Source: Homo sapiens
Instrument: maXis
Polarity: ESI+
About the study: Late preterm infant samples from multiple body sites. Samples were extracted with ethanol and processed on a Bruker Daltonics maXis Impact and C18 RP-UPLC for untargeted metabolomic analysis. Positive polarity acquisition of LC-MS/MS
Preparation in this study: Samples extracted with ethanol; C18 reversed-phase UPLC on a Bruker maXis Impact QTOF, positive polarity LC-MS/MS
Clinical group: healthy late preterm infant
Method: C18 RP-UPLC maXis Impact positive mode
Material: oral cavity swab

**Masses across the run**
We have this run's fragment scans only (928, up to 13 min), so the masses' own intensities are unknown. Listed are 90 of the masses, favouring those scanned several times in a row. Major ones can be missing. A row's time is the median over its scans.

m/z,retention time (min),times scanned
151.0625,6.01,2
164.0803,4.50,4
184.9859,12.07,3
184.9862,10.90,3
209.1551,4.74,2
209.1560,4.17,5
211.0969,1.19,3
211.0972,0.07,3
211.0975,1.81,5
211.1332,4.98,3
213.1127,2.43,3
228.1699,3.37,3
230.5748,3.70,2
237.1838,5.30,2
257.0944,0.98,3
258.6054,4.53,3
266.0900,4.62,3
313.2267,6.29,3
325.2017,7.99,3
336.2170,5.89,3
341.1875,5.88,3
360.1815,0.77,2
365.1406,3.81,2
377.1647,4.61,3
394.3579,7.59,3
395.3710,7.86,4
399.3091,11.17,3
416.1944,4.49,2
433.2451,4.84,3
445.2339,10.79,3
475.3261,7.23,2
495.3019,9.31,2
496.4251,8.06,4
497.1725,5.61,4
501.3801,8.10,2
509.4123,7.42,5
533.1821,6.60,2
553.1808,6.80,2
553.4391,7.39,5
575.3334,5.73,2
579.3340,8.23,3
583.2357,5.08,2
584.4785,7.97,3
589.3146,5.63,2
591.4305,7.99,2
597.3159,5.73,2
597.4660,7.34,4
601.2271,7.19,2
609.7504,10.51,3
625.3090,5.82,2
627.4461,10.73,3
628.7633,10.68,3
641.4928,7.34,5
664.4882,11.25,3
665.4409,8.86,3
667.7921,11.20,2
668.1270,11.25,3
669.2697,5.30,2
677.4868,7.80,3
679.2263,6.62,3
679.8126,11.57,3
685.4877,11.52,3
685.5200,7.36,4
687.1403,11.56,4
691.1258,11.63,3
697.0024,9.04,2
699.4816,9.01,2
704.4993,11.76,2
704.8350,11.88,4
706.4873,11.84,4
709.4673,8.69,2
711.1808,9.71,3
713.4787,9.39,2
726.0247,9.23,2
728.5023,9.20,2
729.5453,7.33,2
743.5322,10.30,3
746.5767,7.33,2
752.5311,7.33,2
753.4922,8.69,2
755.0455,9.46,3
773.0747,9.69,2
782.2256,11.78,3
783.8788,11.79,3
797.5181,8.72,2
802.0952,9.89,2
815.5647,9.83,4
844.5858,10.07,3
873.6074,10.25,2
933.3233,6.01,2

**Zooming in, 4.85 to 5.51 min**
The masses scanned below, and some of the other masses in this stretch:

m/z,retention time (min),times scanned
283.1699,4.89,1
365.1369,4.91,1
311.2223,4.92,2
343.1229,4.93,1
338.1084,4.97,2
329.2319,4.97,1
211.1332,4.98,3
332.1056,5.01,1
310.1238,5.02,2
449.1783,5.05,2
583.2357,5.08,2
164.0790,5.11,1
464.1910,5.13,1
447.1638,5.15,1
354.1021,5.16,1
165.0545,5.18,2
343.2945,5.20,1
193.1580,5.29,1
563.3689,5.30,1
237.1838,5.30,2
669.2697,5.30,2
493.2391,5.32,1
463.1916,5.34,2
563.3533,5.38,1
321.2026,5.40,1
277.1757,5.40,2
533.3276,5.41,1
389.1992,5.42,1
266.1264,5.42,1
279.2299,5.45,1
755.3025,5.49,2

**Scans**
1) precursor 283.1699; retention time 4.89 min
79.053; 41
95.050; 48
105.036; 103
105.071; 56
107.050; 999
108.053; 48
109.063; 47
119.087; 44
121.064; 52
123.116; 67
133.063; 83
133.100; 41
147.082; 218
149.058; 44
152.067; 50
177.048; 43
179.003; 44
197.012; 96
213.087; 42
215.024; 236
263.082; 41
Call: Ion formula C19H23O2+; adduct and structure open. A better scan would help confirm this. Confidence 0.98.
Peaks:
m/z 79.053 C6H7+
m/z 95.050 C6H7O+
m/z 105.071 C8H9+
m/z 107.050 C7H7O+
m/z 119.087 C9H11+
m/z 121.064 C8H9O+
m/z 133.100 C10H13+
m/z 147.082 C10H11O+

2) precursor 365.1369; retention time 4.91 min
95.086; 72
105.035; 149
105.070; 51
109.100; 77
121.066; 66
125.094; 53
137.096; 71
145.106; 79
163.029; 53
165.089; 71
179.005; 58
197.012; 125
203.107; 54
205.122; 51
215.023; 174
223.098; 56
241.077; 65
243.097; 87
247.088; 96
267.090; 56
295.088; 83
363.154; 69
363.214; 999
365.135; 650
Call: Tentative composition C20H22NaO5+. A better scan would help confirm this.

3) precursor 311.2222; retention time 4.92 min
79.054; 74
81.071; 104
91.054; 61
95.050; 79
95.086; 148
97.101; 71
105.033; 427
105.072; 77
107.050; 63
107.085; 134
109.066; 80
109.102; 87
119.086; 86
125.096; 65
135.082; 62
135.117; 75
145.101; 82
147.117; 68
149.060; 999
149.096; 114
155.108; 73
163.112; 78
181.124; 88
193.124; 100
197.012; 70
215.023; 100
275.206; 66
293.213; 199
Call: C18H31O4+; most likely C18H30O4 as [M+H]+. No structure assigned. Confidence 0.84.
Peaks:
m/z 79.054 C6H7+
m/z 81.071 C6H9+
m/z 91.054 C7H7+
m/z 95.050 C6H7O+
m/z 95.086 C7H11+
m/z 97.101 C7H13+
m/z 105.033 C7H5O+
m/z 105.072 C8H9+
m/z 107.050 C7H7O+
m/z 107.085 C8H11+
m/z 109.066 C7H9O+
m/z 109.102 C8H13+
m/z 119.086 C9H11+
m/z 125.096 C8H13O+
m/z 135.082 C9H11O+
m/z 135.117 C10H15+
m/z 145.101 C11H13+
m/z 147.117 C11H15+
m/z 149.060 C9H9O2+
m/z 149.096 C10H13O+
m/z 155.108 C9H15O2+
m/z 163.112 C11H15O+
m/z 181.124 C11H17O2+
m/z 193.124 C12H17O2+
m/z 293.213 C18H29O3+

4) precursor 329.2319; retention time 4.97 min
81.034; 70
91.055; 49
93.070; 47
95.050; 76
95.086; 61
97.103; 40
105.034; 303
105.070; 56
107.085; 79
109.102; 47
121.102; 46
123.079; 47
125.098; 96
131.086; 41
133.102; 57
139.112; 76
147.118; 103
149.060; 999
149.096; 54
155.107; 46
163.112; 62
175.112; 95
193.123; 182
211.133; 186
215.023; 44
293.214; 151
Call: C18H33O5+; most likely C18H32O5 as [M+H]+. No structure assigned. Confidence 0.81.
Peaks:
m/z 81.034 C5H5O+
m/z 91.055 C7H7+
m/z 93.070 C7H9+
m/z 95.050 C6H7O+
m/z 95.086 C7H11+
m/z 97.103 C7H13+
m/z 105.034 C7H5O+
m/z 105.070 C8H9+
m/z 107.085 C8H11+
m/z 109.102 C8H13+
m/z 121.102 C9H13+
m/z 125.098 C8H13O+
m/z 131.086 C10H11+
m/z 133.102 C10H13+
m/z 139.112 C9H15O+
m/z 147.118 C11H15+
m/z 149.060 C9H9O2+
m/z 149.096 C10H13O+
m/z 155.107 C9H15O2+
m/z 163.112 C11H15O+
m/z 175.112 C12H15O+
m/z 211.133 C12H19O3+
m/z 293.214 C18H29O3+

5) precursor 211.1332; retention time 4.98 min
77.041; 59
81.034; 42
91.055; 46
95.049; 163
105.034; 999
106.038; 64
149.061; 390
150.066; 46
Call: C12H19O3+; most likely C12H18O3 as [M+H]+. No structure assigned. Confidence 0.85.
Peaks:
m/z 77.041 C6H5+
m/z 81.034 C5H5O+
m/z 91.055 C7H7+
m/z 95.049 C6H7O+
m/z 105.034 C7H5O+
m/z 149.061 C9H9O2+

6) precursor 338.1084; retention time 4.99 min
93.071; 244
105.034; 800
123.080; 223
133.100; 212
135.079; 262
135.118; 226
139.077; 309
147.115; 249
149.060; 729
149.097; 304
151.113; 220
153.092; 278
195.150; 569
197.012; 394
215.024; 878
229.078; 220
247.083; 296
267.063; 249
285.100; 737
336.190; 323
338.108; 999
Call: Tentative composition C18H18NaO5+. The selected precursor is its M+1 isotope peak.

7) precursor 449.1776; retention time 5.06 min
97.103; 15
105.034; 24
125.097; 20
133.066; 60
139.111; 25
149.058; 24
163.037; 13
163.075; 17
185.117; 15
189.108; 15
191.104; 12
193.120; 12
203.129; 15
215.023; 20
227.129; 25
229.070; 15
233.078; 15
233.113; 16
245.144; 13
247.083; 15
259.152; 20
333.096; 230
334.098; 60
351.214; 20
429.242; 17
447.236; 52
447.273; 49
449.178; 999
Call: Tentative composition C21H30NaO9+. A better scan would help confirm this. Confidence 0.86.
Peaks:
m/z 97.103 C7H13+
m/z 125.097 C8H13O+
m/z 133.066 C9H9O+
m/z 149.058 C7H10NaO2+
m/z 163.037 C7H8NaO3+
m/z 191.104 C10H16NaO2+
m/z 193.120 C10H18NaO2+
m/z 203.129 C10H19O4+
m/z 233.078 C11H14NaO4+
m/z 333.096 C15H18NaO7+
m/z 449.178 C21H30NaO9+ (precursor)

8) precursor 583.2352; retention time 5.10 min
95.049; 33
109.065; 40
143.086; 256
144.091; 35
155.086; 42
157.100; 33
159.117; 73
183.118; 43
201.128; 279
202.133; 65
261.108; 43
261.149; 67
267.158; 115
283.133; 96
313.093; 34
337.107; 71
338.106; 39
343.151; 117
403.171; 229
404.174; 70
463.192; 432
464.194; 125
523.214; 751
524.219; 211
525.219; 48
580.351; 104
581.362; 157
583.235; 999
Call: Tentative composition C26H40NaO13+. Confidence 0.58.
Peaks:
m/z 95.049 C6H7O+
m/z 109.065 C7H9O+
m/z 143.086 C11H11+
m/z 155.086 C12H11+
m/z 159.117 C12H15+
m/z 183.118 C14H15+
m/z 343.151 C18H24NaO5+
m/z 403.171 C20H28NaO7+
m/z 463.192 C22H32NaO9+
m/z 523.214 C24H36NaO11+
m/z 583.235 C26H40NaO13+ (precursor)

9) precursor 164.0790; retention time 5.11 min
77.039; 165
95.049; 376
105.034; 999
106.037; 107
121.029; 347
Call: Ion formula C10H11O2+; adduct and structure open. The selected precursor is its M+1 isotope peak. Confidence 0.97.

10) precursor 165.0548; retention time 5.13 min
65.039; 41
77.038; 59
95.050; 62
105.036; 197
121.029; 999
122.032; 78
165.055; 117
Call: Ion formula C9H9O3+; adduct and structure open. Confidence 0.99.
Peaks:
m/z 65.039 C5H5+
m/z 77.038 C6H5+
m/z 95.050 C6H7O+
m/z 105.036 C7H5O+
m/z 121.029 C7H5O2+
m/z 165.055 C9H9O3+ (precursor)

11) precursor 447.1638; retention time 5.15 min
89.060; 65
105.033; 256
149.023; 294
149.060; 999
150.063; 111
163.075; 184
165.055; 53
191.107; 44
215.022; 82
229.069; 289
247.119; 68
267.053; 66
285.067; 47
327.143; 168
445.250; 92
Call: Tentative composition C23H27O9+. Confidence 0.90.
Structure candidates for C23H26O9 [M+H]+, most likely first:
O=C(OCCOCCOCCOCCOC(=O)c1ccccc1C(=O)O)c1ccccc1 (in silico) (0.13)
O=C(OCCOCCOC(=O)c1ccccc1C(=O)OCCOCCO)c1ccccc1 (in silico) (0.06)
something else (0.81)
Peaks:
m/z 89.060 C4H9O2+
m/z 105.033 C7H5O+
m/z 149.023 C8H5O3+
m/z 149.060 C9H9O2+
m/z 163.075 C10H11O2+
m/z 165.055 C9H9O3+
m/z 191.107 C12H15O2+
m/z 215.022 C8H7O7+
m/z 229.069 C17H9O+
m/z 247.119 C11H19O6+
m/z 267.053 C12H11O7+
m/z 327.143 C16H23O7+

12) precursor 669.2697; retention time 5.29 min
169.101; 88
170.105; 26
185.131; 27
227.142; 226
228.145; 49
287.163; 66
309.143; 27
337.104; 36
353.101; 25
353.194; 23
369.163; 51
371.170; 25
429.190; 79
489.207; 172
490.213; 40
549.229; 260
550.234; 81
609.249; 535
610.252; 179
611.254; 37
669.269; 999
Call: Tentative composition C30H46NaO15+. A better scan would help confirm this. Confidence 0.70.
Peaks:
m/z 429.190 C22H30NaO7+
m/z 489.207 C24H34NaO9+
m/z 549.229 C26H38NaO11+
m/z 609.249 C28H42NaO13+

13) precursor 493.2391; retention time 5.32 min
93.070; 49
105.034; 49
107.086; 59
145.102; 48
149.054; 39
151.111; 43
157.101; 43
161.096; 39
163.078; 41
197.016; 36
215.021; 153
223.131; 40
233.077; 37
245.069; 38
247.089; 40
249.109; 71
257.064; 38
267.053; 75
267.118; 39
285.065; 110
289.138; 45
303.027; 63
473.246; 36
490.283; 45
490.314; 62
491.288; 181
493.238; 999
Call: C24H38NaO9+; most likely C24H38O9 as [M+Na]+. No structure assigned. A better scan would help confirm this. Confidence 0.72.
Peaks:
m/z 105.034 C7H5O+
m/z 145.102 C11H13+
m/z 151.111 C8H16NaO+
m/z 163.078 C10H11O2+
m/z 215.021 C8H7O7+
m/z 223.131 C11H20NaO3+
m/z 245.069 C10H13O7+
m/z 249.109 C12H18NaO4+
m/z 267.053 C12H11O7+
m/z 285.065 C12H13O8+
m/z 493.238 C24H38NaO9+ (precursor)

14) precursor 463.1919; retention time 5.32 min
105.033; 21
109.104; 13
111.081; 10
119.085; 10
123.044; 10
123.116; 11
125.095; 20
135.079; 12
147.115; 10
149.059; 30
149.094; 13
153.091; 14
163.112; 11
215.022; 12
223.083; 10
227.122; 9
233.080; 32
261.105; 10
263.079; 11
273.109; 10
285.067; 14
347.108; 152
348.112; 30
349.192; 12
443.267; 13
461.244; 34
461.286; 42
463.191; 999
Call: Ion formula C22H32NaO9+; adduct and structure open. A better scan would help confirm this.

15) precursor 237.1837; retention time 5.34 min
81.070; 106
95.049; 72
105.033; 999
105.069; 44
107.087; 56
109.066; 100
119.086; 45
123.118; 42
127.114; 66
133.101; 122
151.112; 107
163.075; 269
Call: C15H25O2+; most likely C15H24O2 as [M+H]+. No structure assigned. A better scan would help confirm this. Confidence 0.85.
Peaks:
m/z 81.070 C6H9+
m/z 95.049 C6H7O+
m/z 105.033 C7H5O+
m/z 105.069 C8H9+
m/z 107.087 C8H11+
m/z 109.066 C7H9O+
m/z 119.086 C9H11+
m/z 123.118 C9H15+
m/z 127.114 C8H15O+
m/z 133.101 C10H13+
m/z 151.112 C10H15O+

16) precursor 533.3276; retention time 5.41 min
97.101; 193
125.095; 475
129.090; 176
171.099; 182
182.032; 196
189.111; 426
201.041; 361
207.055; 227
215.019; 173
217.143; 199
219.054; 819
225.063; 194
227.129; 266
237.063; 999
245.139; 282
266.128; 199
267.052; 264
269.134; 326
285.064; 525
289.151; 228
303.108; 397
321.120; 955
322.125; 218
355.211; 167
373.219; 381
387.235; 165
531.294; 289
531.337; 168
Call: Low-mass fragments fit 97.101 C7H13+.

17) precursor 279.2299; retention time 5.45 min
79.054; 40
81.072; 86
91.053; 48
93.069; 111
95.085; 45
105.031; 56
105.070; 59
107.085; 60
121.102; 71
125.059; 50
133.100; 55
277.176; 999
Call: Tentative composition C18H31O2+. A better scan would help confirm this. Much of the strong signal is not assigned to this ion.

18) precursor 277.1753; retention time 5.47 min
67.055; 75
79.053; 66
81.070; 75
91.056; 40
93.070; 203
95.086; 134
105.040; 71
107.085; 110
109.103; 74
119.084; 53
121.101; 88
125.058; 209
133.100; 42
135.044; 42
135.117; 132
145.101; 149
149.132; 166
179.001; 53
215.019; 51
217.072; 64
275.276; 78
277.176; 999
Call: [M+Na]+ of C15H26O3; best candidate, uncertain: 6-Acetoxydihydrotheaspirane, CC(=O)OC1(C)CCCC(C)(C)C12CCC(C)O2. A better scan would help confirm this. Confidence 0.53.
Structure candidates for C15H26O3 [M+Na]+, most likely first:
6-Acetoxydihydrotheaspirane, CC(=O)OC1(C)CCCC(C)(C)C12CCC(C)O2 (0.53)
something else (0.47)
Peaks:
m/z 67.055 C5H7+
m/z 81.070 C6H9+
m/z 91.056 C7H7+
m/z 93.070 C7H9+
m/z 95.086 C7H11+
m/z 109.103 C8H13+
m/z 125.058 C5H10NaO2+

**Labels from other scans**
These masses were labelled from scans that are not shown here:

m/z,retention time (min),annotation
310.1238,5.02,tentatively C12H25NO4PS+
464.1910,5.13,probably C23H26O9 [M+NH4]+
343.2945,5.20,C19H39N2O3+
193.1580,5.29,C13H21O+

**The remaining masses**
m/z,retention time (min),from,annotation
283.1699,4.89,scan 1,probably C19H23O2+
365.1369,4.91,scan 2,tentatively C20H22NaO5+
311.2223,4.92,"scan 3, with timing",probably [M+H-H2O]+ of the molecule that gives 329.2319 (C18H32O5)
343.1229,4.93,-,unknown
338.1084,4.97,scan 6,perhaps an isotope peak of C18H18NaO5+
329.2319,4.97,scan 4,probably C18H32O5 [M+H]+
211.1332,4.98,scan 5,probably C12H18O3 [M+H]+
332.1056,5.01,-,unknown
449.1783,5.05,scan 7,tentatively C21H30NaO9+
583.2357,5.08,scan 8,tentatively C26H40NaO13+
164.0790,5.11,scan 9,perhaps an isotope peak of C10H11O2+
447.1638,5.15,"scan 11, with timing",probably [M+H]+ of the molecule that gives 464.1910 (C23H26O9)
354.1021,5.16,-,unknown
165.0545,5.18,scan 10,C9H9O3+
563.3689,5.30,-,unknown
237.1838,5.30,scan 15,probably C15H24O2 [M+H]+
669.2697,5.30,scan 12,tentatively C30H46NaO15+
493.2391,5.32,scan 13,probably C24H38O9 [M+Na]+
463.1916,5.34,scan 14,probably C22H32NaO9+
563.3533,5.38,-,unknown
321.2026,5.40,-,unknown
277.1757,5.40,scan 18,"tentatively 6-Acetoxydihydrotheaspirane, C15H26O3 [M+Na]+"
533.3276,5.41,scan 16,unknown
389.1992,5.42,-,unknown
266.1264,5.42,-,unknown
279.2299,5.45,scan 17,tentatively C18H31O2+ (the spectrum may be mixed)
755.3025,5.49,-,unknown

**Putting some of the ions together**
- At 4.97 min, 2 masses probably come from one molecule, C18H32O5: 329.2319 [M+H]+ and 311.2223 [M+H-H2O]+.
- At 5.13 min, 2 masses probably come from one molecule, C23H26O9: 464.1910 [M+NH4]+ and 447.1638 [M+H]+.